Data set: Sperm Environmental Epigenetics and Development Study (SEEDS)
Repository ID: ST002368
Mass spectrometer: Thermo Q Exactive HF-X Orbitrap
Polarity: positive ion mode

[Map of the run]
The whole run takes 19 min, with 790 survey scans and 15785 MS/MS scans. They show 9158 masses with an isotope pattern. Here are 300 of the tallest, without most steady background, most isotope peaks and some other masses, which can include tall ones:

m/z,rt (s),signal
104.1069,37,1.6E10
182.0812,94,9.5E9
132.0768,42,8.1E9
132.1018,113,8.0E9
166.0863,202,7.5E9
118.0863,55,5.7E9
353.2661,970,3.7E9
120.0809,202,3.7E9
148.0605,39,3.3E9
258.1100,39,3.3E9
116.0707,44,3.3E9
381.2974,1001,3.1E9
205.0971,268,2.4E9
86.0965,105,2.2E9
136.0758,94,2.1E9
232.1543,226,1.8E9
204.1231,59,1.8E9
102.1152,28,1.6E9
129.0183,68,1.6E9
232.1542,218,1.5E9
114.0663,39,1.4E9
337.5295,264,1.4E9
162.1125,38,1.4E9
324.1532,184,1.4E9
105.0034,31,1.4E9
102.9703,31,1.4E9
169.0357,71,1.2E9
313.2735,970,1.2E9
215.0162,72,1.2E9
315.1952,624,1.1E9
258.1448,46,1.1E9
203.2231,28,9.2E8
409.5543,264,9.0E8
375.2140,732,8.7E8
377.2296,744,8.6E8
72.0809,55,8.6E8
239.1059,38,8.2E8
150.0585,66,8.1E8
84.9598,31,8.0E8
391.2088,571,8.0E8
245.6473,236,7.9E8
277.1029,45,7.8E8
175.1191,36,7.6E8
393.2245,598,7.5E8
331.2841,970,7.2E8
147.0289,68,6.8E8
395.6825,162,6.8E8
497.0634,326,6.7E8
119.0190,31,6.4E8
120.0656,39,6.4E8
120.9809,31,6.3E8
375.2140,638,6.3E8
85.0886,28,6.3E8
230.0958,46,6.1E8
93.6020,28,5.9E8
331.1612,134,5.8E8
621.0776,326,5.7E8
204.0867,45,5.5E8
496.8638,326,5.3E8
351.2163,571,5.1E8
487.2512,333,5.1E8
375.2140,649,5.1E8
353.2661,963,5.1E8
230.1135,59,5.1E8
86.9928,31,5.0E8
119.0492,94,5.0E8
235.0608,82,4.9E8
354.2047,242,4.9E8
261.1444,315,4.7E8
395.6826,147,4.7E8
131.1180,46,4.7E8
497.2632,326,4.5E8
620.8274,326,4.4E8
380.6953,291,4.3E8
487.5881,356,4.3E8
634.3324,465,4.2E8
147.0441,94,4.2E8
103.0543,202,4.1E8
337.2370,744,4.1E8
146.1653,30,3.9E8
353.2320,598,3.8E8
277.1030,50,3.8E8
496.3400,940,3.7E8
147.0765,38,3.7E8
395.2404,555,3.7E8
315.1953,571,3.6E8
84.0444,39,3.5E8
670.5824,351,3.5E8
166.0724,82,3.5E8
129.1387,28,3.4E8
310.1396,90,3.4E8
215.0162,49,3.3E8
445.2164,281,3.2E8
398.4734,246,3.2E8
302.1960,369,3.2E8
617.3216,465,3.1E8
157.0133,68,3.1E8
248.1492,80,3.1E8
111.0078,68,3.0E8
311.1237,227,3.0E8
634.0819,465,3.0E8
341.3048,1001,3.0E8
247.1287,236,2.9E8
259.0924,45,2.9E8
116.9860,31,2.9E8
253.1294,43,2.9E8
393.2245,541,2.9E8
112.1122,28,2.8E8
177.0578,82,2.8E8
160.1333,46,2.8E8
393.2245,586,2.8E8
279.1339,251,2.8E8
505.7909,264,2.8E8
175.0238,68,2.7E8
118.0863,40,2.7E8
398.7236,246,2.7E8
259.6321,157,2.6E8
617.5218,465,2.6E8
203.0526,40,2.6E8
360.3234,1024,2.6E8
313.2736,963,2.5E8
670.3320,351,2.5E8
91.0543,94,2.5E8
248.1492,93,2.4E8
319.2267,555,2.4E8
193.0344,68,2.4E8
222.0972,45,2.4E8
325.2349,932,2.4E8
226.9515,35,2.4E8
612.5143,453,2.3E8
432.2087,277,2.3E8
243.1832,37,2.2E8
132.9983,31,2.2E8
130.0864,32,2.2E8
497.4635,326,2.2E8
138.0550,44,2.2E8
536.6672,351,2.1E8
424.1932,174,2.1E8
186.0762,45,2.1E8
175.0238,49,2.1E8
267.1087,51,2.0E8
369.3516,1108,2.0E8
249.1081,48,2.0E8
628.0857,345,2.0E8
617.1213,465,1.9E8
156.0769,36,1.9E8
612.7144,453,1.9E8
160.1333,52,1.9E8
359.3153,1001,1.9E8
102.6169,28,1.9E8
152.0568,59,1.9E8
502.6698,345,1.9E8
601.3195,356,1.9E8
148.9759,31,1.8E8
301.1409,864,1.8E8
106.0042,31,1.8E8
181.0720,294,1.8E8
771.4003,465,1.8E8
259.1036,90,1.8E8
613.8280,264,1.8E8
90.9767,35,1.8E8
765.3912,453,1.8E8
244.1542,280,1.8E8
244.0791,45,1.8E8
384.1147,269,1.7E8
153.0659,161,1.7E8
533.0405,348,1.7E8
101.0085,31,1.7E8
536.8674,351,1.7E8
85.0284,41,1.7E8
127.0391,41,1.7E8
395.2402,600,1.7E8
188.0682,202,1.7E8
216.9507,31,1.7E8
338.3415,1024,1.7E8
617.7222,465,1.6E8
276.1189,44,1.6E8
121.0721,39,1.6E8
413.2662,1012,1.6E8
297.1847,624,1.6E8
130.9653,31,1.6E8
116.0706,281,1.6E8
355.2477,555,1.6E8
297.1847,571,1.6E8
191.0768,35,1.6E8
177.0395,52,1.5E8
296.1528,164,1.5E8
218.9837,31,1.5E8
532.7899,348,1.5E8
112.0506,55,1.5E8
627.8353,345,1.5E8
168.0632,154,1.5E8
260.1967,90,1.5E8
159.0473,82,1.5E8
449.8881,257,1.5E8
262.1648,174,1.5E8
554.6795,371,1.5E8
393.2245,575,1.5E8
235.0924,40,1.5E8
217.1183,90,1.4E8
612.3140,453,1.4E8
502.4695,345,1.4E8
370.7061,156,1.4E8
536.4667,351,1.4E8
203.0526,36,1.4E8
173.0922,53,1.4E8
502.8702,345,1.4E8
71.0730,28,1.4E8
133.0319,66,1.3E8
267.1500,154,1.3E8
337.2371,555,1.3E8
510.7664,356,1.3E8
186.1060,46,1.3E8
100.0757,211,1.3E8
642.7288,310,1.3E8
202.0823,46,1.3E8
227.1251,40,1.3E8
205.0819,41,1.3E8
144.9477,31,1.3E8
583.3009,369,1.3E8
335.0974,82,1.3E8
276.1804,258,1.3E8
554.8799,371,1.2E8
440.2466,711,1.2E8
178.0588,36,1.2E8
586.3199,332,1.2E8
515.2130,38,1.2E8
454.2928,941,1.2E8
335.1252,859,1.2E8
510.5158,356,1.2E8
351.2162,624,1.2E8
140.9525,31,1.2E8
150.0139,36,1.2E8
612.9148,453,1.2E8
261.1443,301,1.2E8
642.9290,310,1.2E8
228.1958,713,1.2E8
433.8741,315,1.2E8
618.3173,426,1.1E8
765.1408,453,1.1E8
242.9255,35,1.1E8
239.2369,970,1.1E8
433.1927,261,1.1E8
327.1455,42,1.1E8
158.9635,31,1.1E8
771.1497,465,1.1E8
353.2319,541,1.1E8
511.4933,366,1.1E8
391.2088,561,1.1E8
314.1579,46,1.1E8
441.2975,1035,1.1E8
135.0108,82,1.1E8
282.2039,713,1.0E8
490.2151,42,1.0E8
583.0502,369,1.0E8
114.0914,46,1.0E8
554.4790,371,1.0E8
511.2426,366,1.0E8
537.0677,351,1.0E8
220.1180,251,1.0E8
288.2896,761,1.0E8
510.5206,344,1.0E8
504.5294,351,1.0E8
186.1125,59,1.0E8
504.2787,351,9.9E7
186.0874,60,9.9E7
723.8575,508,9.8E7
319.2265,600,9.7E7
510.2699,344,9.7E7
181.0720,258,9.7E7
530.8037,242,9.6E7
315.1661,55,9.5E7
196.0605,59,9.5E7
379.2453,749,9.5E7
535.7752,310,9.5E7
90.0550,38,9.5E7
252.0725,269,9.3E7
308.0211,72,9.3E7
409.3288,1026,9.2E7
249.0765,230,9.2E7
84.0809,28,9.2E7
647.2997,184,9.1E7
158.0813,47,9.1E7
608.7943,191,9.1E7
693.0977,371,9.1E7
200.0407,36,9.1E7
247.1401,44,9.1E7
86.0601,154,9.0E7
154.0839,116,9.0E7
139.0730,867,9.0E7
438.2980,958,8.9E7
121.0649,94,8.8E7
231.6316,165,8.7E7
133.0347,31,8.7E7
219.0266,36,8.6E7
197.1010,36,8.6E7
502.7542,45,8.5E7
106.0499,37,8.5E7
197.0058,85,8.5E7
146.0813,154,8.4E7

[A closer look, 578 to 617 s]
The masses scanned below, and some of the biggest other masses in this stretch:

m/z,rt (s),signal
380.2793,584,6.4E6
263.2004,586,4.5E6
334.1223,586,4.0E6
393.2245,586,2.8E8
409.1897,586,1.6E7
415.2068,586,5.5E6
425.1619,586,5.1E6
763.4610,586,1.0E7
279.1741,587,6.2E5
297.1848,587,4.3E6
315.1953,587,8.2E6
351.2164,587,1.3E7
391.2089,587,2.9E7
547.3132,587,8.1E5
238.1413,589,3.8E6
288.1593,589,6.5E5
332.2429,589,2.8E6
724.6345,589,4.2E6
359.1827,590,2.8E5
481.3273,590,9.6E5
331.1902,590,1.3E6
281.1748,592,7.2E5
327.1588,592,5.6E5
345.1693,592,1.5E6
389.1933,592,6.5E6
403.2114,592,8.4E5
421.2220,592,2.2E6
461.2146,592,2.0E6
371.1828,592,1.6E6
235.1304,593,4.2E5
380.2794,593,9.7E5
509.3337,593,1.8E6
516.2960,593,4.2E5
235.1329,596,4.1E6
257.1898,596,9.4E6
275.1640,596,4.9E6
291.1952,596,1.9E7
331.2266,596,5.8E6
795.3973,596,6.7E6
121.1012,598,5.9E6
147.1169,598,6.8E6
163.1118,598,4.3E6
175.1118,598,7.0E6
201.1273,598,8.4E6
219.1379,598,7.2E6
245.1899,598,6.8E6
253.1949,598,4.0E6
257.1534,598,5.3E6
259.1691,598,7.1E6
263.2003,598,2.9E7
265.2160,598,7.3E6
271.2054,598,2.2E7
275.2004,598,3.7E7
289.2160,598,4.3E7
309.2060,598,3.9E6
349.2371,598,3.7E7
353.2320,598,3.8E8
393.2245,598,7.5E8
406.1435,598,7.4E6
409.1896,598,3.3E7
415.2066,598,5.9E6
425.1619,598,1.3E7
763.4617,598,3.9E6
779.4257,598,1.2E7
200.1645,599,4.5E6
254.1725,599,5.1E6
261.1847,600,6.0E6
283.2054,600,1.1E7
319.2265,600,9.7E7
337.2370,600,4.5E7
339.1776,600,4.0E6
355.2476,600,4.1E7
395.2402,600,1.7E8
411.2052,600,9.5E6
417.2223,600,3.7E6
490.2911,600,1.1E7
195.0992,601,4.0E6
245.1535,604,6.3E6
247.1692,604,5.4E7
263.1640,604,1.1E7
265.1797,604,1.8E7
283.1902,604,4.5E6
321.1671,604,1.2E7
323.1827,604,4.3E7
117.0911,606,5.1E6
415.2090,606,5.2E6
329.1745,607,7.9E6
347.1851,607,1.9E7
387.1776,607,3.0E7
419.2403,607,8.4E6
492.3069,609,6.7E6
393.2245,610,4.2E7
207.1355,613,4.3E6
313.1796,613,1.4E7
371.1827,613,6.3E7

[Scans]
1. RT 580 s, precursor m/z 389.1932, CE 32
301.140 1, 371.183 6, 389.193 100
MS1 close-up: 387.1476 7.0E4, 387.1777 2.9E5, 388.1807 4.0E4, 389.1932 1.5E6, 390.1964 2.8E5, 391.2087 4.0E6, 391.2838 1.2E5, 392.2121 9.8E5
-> C20H30NaO6+; most likely C20H30O6 as [M+Na]+. No structure assigned.
Peak formulas, by exact mass: 371.183 C20H28NaO5+ (loss of H2O) | 389.193 precursor

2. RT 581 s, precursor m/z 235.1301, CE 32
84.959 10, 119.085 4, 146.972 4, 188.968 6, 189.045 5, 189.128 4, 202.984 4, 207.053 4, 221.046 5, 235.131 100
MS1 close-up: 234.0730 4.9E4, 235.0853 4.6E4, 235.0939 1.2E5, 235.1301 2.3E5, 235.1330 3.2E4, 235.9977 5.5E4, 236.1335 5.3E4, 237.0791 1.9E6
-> Ion formula probably C12H20NaO3+. This ion alone may not settle the call. The spectrum may be mixed.

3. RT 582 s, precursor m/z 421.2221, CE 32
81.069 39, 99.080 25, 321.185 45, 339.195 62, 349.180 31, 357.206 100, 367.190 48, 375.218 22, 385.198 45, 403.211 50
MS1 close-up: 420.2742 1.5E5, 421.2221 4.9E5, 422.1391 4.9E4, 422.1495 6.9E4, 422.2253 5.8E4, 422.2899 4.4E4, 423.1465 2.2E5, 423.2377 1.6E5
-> C23H33O7+; most likely C23H32O7 as [M+H]+. No structure assigned.
Candidates for C23H32O7 [M+H]+, with the chance of each: CC12CCC3C(CCC4(O)CC(O)CCC34C(=O)O)C1(O)CCC2C1=CC(=O)OC1: 20% | none of these: 80%
Peak formulas, by exact mass: 81.069 C6H9+ | 99.080 C6H11O+ | 321.185 C22H25O2+ | 339.195 C22H27O3+ | 349.180 C23H25O3+ | 357.206 C22H29O4+ (loss of CH2O2 + H2O) | 367.190 C23H27O4+ (loss of 3 H2O) | 375.218 C22H31O5+ (loss of CH2O2) | 403.211 C23H31O6+ (loss of H2O)

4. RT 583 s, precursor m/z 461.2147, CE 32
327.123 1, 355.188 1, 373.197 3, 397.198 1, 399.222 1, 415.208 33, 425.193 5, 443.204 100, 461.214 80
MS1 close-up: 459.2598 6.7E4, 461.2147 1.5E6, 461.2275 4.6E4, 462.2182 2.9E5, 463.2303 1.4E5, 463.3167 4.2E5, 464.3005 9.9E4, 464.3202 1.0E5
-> C23H34NaO8+; most likely C23H34O8 as [M+Na]+. No structure assigned.
Peak formulas, by exact mass: 415.208 C22H32NaO6+ (loss of CH2O2) | 443.204 C23H32NaO7+ (loss of H2O) | 461.214 precursor

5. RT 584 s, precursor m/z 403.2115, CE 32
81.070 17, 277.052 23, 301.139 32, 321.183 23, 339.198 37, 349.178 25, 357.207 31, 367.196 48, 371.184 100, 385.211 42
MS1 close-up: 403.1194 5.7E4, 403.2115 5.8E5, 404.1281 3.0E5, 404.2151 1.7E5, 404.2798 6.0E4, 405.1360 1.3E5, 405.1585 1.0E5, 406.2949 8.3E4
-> Comes out with scan 3, and the two masses fit one molecule, C23H32O7, as [M+H]+ there and [M+H-H2O]+ here. The ion is then C23H31O6+.

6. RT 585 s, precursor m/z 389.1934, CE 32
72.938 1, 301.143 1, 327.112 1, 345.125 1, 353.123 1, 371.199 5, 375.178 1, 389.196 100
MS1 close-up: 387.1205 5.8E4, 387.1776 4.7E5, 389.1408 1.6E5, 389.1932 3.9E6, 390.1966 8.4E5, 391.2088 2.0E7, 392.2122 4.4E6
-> Ion formula probably C20H30NaO6+. This scan alone may not settle the call.

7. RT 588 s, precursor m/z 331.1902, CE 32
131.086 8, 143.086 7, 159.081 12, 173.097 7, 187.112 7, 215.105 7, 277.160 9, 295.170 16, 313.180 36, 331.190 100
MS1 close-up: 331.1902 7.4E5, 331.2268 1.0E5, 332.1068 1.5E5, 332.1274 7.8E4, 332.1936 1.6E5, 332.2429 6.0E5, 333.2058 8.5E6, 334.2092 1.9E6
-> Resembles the [M+H-2H2O]+ spectrum of Prostaglandin E2 (CCCCCC(O)C=CC1C(O)CC(=O)C1CC=CCCCC(=O)O, m/z 317.2111); the precursor differs by +O -H2. That gives C20H27O4+. The link is tentative.
Peak formulas, by exact mass: 131.086 C10H11+ | 143.086 C11H11+ | 159.081 C11H11O+ | 173.097 C12H13O+ | 187.112 C13H15O+ | 295.170 C20H23O2+ (loss of 2 H2O) | 313.180 C20H25O3+ (loss of H2O) | 331.190 precursor

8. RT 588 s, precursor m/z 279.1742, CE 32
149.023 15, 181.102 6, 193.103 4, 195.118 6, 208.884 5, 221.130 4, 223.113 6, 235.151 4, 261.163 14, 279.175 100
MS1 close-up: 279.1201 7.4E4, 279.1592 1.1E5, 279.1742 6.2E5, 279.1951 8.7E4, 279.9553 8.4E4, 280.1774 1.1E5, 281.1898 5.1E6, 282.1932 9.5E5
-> Composition C20H23O+; not identified further. This ion alone may not settle the call.

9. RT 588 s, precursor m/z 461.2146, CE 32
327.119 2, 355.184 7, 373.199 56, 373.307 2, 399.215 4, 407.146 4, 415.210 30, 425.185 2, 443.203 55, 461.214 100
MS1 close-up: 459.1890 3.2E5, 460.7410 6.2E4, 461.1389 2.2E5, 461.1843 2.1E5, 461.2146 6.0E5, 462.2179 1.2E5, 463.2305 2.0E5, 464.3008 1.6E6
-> C23H34NaO8+; most likely C23H34O8 as [M+Na]+. No structure assigned.
Peak formulas, by exact mass: 373.199 C20H30NaO5+ (loss of C3H4O3) | 399.215 C22H32NaO5+ (loss of CH2O3) | 415.210 C22H32NaO6+ (loss of CH2O2) | 443.203 C23H32NaO7+ (loss of H2O) | 461.214 precursor

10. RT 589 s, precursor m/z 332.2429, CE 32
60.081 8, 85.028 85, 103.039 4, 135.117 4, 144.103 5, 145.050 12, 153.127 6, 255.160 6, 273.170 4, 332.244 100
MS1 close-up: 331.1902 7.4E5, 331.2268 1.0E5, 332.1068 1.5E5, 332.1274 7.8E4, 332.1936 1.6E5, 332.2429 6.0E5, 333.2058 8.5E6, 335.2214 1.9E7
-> Level 3: CAR 10:0;O | C17H33NO5 | [M+H]+.
Peak formulas, by exact mass: 60.081 C3H10N+ | 85.028 C4H5O2+ | 103.039 C4H7O3+ | 135.117 C10H15+ | 144.103 C7H14NO2+ | 145.050 C6H9O4+ | 153.127 C10H17O+ | 255.160 C14H23O4+ | 273.170 C14H25O5+ (loss of C3H9N) | 332.244 precursor

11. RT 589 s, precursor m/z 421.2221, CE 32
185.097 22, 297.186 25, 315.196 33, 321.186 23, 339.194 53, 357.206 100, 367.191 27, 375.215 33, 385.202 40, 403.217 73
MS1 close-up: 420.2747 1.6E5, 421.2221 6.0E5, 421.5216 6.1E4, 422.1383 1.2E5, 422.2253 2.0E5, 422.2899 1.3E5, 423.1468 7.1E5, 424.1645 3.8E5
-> Ion formula probably C23H33O7+.
Peak formulas, by exact mass: 185.097 C13H13O+ | 315.196 C20H27O3+ | 321.186 C22H25O2+ | 357.206 C22H29O4+ (loss of CH2O2 + H2O) | 367.191 C23H27O4+ (loss of 3 H2O) | 385.202 C23H29O5+ (loss of 2 H2O)

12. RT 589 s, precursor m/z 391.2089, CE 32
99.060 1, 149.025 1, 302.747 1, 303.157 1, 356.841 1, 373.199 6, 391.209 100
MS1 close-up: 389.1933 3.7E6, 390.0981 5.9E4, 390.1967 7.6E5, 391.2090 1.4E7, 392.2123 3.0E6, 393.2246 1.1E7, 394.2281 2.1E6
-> Composition C20H32NaO6+; not identified further. This scan alone may not settle the call.
Peak formulas, by exact mass: 303.157 C16H24NaO4+ (loss of C4H8O2) | 373.199 C20H30NaO5+ (loss of H2O) | 391.209 precursor

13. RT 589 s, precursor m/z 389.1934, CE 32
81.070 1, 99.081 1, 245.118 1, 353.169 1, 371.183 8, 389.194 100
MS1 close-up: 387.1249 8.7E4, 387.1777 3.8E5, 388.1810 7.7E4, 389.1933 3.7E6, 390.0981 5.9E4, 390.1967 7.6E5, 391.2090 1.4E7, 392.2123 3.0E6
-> Composition C20H30NaO6+; not identified further.
Candidates for C20H30O6 [M+Na]+, with the chance of each: CCCCCC(O)C=CC1C(O)CC2OC(=CCCCC(=O)O)C(=O)C21: 16% | Cyafricanin F, CC(C)C1=C2C3CC4OC(O)(C(O)C4CO)C3(C)CCC2(C)C(O)C1=O: 3% | none of these: 81%
Peak formulas, by exact mass: 81.070 C6H9+ | 99.081 C6H11O+ | 245.118 C15H17O3+ | 371.183 C20H28NaO5+ (loss of H2O) | 389.194 precursor

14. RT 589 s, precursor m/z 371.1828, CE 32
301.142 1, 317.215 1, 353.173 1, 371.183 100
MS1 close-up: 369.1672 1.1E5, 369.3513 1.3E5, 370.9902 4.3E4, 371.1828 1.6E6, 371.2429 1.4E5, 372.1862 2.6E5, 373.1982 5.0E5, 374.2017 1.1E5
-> Ion formula probably C20H28NaO5+. This scan alone may not settle the call.
Peak formulas, by exact mass: 301.142 C16H22NaO4+ (loss of C4H6O) | 353.173 C20H26NaO4+ (loss of H2O) | 371.183 precursor

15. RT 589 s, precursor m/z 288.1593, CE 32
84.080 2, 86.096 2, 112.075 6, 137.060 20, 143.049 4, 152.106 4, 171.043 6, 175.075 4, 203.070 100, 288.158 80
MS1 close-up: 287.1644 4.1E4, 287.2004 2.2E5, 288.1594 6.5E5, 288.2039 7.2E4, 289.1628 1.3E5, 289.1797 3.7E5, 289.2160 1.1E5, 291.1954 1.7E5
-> Composition C17H22NO3+; not identified further. Class: Phenols.
Peak formulas, by exact mass: 112.075 C6H10NO+ | 137.060 C8H9O2+ | 143.049 C10H7O+ | 175.075 C11H11O2+ | 203.070 C12H11O3+ (loss of C5H11N) | 288.158 precursor

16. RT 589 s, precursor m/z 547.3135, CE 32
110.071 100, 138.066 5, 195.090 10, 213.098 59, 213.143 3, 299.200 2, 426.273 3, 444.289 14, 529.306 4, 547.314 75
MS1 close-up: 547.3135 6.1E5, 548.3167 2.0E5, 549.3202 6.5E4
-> C28H43N4O7+; most likely C28H42N4O7 as [M+H]+. No structure assigned. This scan alone may not settle the call.
Peak formulas, by exact mass: 110.071 C5H8N3+ | 138.066 C6H8N3O+ | 195.090 C10H13NO3+• | 547.314 precursor

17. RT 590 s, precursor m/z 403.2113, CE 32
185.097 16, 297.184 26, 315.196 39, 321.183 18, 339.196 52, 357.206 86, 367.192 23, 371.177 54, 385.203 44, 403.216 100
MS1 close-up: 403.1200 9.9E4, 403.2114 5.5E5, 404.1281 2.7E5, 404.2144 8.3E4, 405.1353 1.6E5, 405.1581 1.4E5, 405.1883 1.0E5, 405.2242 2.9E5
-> Appears at about the same time as scan 3, and the two masses fit one molecule, C23H32O7, as [M+H]+ there and [M+H-H2O]+ here. From this scan alone: Losses from the precursor: CH2O2 to 357.206, CH2O2 + H2O to 339.196.

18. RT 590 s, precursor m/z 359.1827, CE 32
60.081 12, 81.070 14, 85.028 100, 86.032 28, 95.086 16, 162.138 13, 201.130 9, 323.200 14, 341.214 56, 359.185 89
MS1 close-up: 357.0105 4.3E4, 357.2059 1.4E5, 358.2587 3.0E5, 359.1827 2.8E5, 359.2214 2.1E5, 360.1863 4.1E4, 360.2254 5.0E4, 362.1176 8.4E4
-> Composition C19H28NaO5+; not identified further. This ion alone may not settle the call.
Peak formulas, by exact mass: 81.070 C6H9+ | 85.028 C4H5O2+ | 95.086 C7H11+ | 359.185 precursor

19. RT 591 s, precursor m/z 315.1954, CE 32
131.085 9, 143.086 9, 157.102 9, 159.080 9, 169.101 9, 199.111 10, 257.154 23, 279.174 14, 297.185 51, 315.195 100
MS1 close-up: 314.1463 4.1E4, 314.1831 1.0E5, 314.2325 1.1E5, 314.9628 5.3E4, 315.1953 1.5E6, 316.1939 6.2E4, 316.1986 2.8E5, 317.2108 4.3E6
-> Composition C20H27O3+; not identified further.
Peak formulas, by exact mass: 131.085 C10H11+ | 143.086 C11H11+ | 157.102 C12H13+ | 159.080 C11H11O+ | 169.101 C13H13+ | 199.111 C14H15O+ | 257.154 C17H21O2+ (loss of C3H6O) | 279.174 C20H23O+ (loss of 2 H2O) | 297.185 C20H25O2+ (loss of H2O) | 315.195 precursor

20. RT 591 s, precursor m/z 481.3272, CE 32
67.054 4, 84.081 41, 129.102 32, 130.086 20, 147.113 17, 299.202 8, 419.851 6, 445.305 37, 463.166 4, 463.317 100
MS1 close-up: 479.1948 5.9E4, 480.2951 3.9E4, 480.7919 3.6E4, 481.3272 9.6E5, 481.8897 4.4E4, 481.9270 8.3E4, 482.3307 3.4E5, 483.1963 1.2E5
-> Level 3: related to the [M+H]+ ion of Lys-bMCA, CC(CCC(=O)NC(CCCCN)C(=O)O)C1CCC2C3C(O)C(O)C4CC(O)CCC4(C)C3CCC12C, with -C4H8 (-56.0626 Da). That gives C26H44N2O6 ([M+H]+). The link is tentative.
Peak formulas, by exact mass: 84.081 C5H10N+ | 129.102 C6H13N2O+ | 130.086 C6H12NO2+ | 147.113 C6H15N2O2+ | 445.305 C26H41N2O4+ (loss of 2 H2O) | 463.317 C26H43N2O5+ (loss of H2O)

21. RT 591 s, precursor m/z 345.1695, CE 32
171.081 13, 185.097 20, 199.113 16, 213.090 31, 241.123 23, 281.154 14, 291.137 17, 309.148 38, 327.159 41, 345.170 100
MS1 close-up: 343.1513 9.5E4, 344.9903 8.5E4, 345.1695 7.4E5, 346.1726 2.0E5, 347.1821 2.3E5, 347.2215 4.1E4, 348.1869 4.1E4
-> Composition C20H25O5+; not identified further.
Peak formulas, by exact mass: 171.081 C12H11O+ | 185.097 C13H13O+ | 199.113 C14H15O+ | 213.090 C14H13O2+ | 241.123 C16H17O2+ | 281.154 C19H21O2+ (loss of CH2O2 + H2O) | 291.137 C20H19O2+ (loss of 3 H2O) | 309.148 C20H21O3+ (loss of 2 H2O) | 327.159 C20H23O4+ (loss of H2O) | 345.170 precursor

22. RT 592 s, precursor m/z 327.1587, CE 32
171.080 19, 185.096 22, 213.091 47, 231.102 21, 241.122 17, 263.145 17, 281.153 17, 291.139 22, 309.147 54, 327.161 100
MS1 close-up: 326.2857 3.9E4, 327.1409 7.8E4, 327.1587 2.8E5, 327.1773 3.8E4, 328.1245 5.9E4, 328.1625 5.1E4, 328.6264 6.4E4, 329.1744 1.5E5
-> Elutes with scan 21, whose fragments include this mass, so it may be a piece formed before the scan. From this scan alone: Composition C20H23O4+; not identified further.
Peak formulas, by exact mass: 185.096 C13H13O+ | 213.091 C14H13O2+ | 231.102 C14H15O3+ (loss of C6H8O) | 241.122 C16H17O2+ (loss of C4H6O2) | 281.153 C19H21O2+ (loss of CH2O2) | 291.139 C20H19O2+ (loss of 2 H2O) | 327.161 precursor

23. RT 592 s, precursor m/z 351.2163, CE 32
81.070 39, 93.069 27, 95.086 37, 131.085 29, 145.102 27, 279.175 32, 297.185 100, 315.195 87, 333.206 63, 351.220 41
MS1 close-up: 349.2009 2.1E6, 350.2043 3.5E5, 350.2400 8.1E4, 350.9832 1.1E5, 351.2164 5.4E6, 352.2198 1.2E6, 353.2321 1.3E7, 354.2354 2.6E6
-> C20H31O5+; most likely C20H30O5 as [M+H]+. No structure assigned.
Peak formulas, by exact mass: 81.070 C6H9+ | 93.069 C7H9+ | 95.086 C7H11+ | 131.085 C10H11+ | 145.102 C11H13+ | 279.175 C20H23O+ | 297.185 C20H25O2+ (loss of 3 H2O) | 315.195 C20H27O3+ (loss of 2 H2O) | 333.206 C20H29O4+ (loss of H2O) | 351.220 precursor

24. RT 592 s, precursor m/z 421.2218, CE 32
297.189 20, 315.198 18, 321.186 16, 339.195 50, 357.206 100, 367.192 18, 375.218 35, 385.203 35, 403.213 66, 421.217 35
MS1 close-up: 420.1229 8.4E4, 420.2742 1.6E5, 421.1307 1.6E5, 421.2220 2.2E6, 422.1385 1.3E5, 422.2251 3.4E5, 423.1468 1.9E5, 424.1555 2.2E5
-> Ion formula probably C23H33O7+.
Peak formulas, by exact mass: 321.186 C22H25O2+ | 339.195 C22H27O3+ | 357.206 C22H29O4+ (loss of CH2O2 + H2O) | 367.192 C23H27O4+ (loss of 3 H2O) | 375.218 C22H31O5+ (loss of CH2O2) | 403.213 C23H31O6+ (loss of H2O)

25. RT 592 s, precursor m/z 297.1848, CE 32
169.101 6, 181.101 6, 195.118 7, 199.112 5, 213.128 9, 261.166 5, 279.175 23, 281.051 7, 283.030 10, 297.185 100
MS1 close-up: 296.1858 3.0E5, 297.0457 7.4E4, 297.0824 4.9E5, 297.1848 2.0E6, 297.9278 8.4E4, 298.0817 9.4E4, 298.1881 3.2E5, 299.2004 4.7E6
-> Composition C20H25O2+; not identified further.
Peak formulas, by exact mass: 169.101 C13H13+ | 181.101 C14H13+ | 199.112 C14H15O+ (loss of C6H10O) | 213.128 C15H17O+ (loss of C5H8O) | 279.175 C20H23O+ (loss of H2O) | 297.185 precursor

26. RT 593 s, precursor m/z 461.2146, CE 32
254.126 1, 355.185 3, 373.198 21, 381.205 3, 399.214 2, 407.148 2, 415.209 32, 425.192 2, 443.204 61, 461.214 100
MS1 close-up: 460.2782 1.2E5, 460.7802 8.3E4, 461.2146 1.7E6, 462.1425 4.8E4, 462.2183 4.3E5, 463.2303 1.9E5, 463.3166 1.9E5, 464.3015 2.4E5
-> C23H34NaO8+; most likely C23H34O8 as [M+Na]+. No structure assigned.
Peak formulas, by exact mass: 373.198 C20H30NaO5+ (loss of C3H4O3) | 399.214 C22H32NaO5+ (loss of CH2O3) | 415.209 C22H32NaO6+ (loss of CH2O2) | 443.204 C23H32NaO7+ (loss of H2O) | 461.214 precursor

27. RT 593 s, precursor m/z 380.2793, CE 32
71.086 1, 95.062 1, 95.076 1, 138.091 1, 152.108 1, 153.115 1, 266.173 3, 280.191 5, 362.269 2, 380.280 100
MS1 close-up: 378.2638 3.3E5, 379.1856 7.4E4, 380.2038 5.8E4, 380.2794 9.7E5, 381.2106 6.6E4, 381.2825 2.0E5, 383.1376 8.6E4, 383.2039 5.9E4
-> Ion formula probably C22H38NO4+.
Candidates for C22H37NO4 [M+H]+, with the chance of each: CN=C(CC(C)C)C1=C(O)C(O)(C(=O)CCC(C)C)C(CCC(C)C)C1=O: 19% | none of these: 81%
Peak formulas, by exact mass: 71.086 C5H11+ | 138.091 C8H12NO+ | 152.108 C9H14NO+ | 280.191 C16H26NO3+ | 362.269 C22H36NO3+ (loss of H2O) | 380.280 precursor

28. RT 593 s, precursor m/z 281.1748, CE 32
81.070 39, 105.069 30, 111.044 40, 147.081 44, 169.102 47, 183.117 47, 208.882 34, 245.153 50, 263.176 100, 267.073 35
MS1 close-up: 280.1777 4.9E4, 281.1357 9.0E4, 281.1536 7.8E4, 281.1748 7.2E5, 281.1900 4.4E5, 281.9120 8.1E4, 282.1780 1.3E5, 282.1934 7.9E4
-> Ion formula probably C16H25O4+.

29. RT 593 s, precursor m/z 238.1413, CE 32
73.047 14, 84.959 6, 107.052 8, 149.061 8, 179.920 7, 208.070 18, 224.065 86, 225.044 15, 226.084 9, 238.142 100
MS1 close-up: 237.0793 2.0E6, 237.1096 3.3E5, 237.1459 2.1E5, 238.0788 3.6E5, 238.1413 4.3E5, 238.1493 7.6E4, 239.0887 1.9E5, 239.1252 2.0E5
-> Composition C11H21NNaO3+; not identified further. This ion alone may not settle the call. The spectrum may be mixed.

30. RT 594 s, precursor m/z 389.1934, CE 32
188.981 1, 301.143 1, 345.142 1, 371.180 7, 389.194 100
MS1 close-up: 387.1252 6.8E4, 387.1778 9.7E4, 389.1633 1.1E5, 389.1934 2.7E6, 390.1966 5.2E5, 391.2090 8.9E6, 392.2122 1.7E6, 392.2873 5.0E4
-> C20H30NaO6+; most likely C20H30O6 as [M+Na]+. No structure assigned.

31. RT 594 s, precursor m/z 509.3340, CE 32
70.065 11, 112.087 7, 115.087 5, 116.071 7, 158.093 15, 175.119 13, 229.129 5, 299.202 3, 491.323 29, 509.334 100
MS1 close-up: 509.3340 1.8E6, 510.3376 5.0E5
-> C26H45N4O6+; most likely C26H44N4O6 as [M+H]+. No structure assigned.
Candidates for C26H44N4O6 [M+H]+, with the chance of each: CCCCCC(O)C=CC1C(O)CC(=O)C1CC=CCCCC(=O)NC(CCCNC(=N)N)C(=O)O (in silico): 7% | CCCCCC(O)C=CC1OC2CC(O2)C1CC=CCCCC(=O)NC(CCCNC(=N)N)C(=O)O (in silico): 3% | none of these: 90%
Peak formulas, by exact mass: 70.065 C4H8N+ | 112.087 C5H10N3+ | 115.087 C5H11N2O+ | 116.071 C5H10NO2+ | 158.093 C6H12N3O2+ | 175.119 C6H15N4O2+ | 491.323 C26H43N4O5+ (loss of H2O) | 509.334 precursor

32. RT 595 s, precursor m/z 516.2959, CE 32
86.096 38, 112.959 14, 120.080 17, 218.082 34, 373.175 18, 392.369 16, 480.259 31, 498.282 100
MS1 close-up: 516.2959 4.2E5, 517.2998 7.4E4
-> Ion formula probably C29H42NO7+. This scan alone may not settle the call.

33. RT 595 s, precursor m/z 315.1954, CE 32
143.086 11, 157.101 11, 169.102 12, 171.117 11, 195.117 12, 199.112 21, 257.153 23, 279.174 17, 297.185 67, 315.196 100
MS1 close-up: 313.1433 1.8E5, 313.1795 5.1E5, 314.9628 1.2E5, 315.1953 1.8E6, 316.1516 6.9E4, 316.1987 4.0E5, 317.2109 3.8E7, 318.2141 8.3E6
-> Composition C20H27O3+; not identified further.
Peak formulas, by exact mass: 143.086 C11H11+ | 157.101 C12H13+ | 169.102 C13H13+ | 171.117 C13H15+ | 195.117 C15H15+ | 199.112 C14H15O+ | 257.153 C17H21O2+ (loss of C3H6O) | 279.174 C20H23O+ (loss of 2 H2O) | 297.185 C20H25O2+ (loss of H2O) | 315.196 precursor

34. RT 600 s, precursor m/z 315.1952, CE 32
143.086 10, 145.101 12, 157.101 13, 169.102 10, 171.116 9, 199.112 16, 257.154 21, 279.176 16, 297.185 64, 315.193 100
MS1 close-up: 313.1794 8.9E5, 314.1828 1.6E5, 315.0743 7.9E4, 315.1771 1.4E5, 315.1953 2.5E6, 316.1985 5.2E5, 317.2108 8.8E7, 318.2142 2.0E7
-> Level 3: related to the [M+H]+ ion of Dydrogesterone, CC(=O)C1CCC2C3=CC=C4CC(=O)CCC4(C)C3CCC12C, with +O -CH2 (+1.9793 Da). That gives C20H26O3 ([M+H]+). The formula is firmer than the structure.
Peak formulas, by exact mass: 143.086 C11H11+ | 145.101 C11H13+ | 157.101 C12H13+ | 169.102 C13H13+ | 171.116 C13H15+ | 199.112 C14H15O+ | 257.154 C17H21O2+ (loss of C3H6O) | 297.185 C20H25O2+ (loss of H2O) | 315.193 precursor

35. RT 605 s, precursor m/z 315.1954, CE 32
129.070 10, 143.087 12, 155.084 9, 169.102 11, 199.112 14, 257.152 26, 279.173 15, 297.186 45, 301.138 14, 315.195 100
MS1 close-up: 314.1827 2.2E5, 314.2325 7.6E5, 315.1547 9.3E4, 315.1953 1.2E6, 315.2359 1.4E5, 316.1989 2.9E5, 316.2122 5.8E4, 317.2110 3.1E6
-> Composition C20H27O3+; not identified further.
Peak formulas, by exact mass: 129.070 C10H9+ | 169.102 C13H13+ | 199.112 C14H15O+ | 297.186 C20H25O2+ (loss of H2O) | 315.195 precursor

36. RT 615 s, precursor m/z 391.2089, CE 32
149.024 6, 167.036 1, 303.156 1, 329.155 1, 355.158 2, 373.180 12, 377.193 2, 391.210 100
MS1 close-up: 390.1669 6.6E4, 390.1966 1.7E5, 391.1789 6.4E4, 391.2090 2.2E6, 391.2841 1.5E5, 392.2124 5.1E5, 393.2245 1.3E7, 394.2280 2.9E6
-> Composition C20H32NaO6+; not identified further. This scan alone may not settle the call.

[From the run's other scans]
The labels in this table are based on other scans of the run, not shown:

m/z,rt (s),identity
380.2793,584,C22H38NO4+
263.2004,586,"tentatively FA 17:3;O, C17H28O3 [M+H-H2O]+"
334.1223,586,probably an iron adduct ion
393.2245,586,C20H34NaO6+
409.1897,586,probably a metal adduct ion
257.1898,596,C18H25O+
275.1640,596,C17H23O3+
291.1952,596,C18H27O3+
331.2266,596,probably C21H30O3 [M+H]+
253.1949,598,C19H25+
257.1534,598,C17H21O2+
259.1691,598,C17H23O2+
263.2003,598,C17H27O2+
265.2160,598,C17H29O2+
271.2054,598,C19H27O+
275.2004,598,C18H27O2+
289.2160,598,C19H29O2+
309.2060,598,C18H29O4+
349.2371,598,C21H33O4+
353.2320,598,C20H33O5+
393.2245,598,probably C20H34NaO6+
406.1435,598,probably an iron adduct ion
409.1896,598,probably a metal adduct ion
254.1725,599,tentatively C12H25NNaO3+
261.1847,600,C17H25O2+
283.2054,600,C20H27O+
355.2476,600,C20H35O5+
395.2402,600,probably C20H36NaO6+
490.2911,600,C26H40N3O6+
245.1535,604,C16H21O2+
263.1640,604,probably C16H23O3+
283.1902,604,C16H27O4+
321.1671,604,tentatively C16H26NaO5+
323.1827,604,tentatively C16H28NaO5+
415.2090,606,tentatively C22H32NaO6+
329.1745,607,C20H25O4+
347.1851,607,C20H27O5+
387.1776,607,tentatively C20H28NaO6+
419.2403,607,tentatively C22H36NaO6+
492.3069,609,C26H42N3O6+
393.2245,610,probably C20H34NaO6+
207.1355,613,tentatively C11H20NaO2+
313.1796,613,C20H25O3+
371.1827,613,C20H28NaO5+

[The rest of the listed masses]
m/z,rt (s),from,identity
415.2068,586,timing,probably [M+2Na-H]+ of the molecule that gives 393.2245 (C20H34O6)
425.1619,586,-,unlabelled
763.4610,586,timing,probably [2M+Na]+ of the molecule that gives 393.2245 (C20H34O6)
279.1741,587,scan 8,probably C20H23O+
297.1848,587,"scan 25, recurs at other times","C20H25O2+ (perhaps background, or a peak's tail)"
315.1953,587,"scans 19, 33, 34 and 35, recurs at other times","probably C20H26O3 [M+H]+ (perhaps background, or a peak's tail)"
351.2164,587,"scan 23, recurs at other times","probably C20H30O5 [M+H]+ (perhaps background, or a peak's tail)"
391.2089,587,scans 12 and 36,probably C20H32NaO6+
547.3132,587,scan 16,probably C28H42N4O7 [M+H]+
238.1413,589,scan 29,probably C11H21NNaO3+ (the spectrum may be mixed)
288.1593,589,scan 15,C17H22NO3+
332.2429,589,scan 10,"CAR 10:0;O, C17H33NO5 [M+H]+"
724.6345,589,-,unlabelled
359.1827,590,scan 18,probably C19H28NaO5+
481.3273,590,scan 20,probably C26H44N2O6 [M+H]+
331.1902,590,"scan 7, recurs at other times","C20H27O4+ (perhaps background, or a peak's tail)"
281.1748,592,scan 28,tentatively C16H25O4+
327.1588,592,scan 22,C20H23O4+
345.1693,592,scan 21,C20H25O5+
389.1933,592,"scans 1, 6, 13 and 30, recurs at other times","probably C20H30O6 [M+Na]+ (perhaps background, or a peak's tail)"
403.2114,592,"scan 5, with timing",probably [M+H-H2O]+ of the molecule that gives 421.2220 (C23H32O7)
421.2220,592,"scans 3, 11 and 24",probably C23H32O7 [M+H]+
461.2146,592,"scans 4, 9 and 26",probably C23H34O8 [M+Na]+
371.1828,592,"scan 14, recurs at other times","tentatively C20H28NaO5+ (perhaps background, or a peak's tail)"
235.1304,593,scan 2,tentatively C12H20NaO3+ (the spectrum may be mixed)
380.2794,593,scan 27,tentatively C22H38NO4+
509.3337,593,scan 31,probably C26H44N4O6 [M+H]+
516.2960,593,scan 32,tentatively C29H42NO7+
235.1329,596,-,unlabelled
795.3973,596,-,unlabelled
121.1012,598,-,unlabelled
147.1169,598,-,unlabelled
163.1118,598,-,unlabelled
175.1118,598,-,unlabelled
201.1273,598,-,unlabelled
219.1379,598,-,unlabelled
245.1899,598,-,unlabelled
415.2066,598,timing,probably [M+2Na-H]+ of the molecule that gives 393.2245 (C20H34O6)
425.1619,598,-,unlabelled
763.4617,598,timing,probably [2M+Na]+ of the molecule that gives 393.2245 (C20H34O6)
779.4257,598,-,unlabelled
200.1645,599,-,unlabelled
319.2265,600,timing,probably [M+H-2H2O]+ of the molecule that gives 355.2476 (C20H34O5)
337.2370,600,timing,probably [M+H-H2O]+ of the molecule that gives 355.2476 (C20H34O5)
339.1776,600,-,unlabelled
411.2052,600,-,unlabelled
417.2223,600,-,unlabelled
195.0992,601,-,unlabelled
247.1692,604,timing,probably [M+H-2H2O]+ of the molecule that gives 283.1902 (C16H26O4)
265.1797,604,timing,probably [M+H-H2O]+ of the molecule that gives 283.1902 (C16H26O4)
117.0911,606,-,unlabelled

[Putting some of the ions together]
- At 586 s, 3 masses probably come from one molecule, C20H34O6: 393.2245 [M+Na]+, 415.2068 [M+2Na-H]+ and 763.4610 [2M+Na]+.
- At 592 s, 2 masses probably come from one molecule, C23H32O7: 421.2220 [M+H]+ and 403.2114 [M+H-H2O]+.
- At 598 s, 3 masses probably come from one molecule, C20H34O6: 393.2245 [M+Na]+, 415.2066 [M+2Na-H]+ and 763.4617 [2M+Na]+.
- At 600 s, 3 masses probably come from one molecule, C20H34O5: 355.2476 [M+H]+, 337.2370 [M+H-H2O]+ and 319.2265 [M+H-2H2O]+.
- At 604 s, 3 masses probably come from one molecule, C16H26O4: 283.1902 [M+H]+, 265.1797 [M+H-H2O]+ and 247.1692 [M+H-2H2O]+.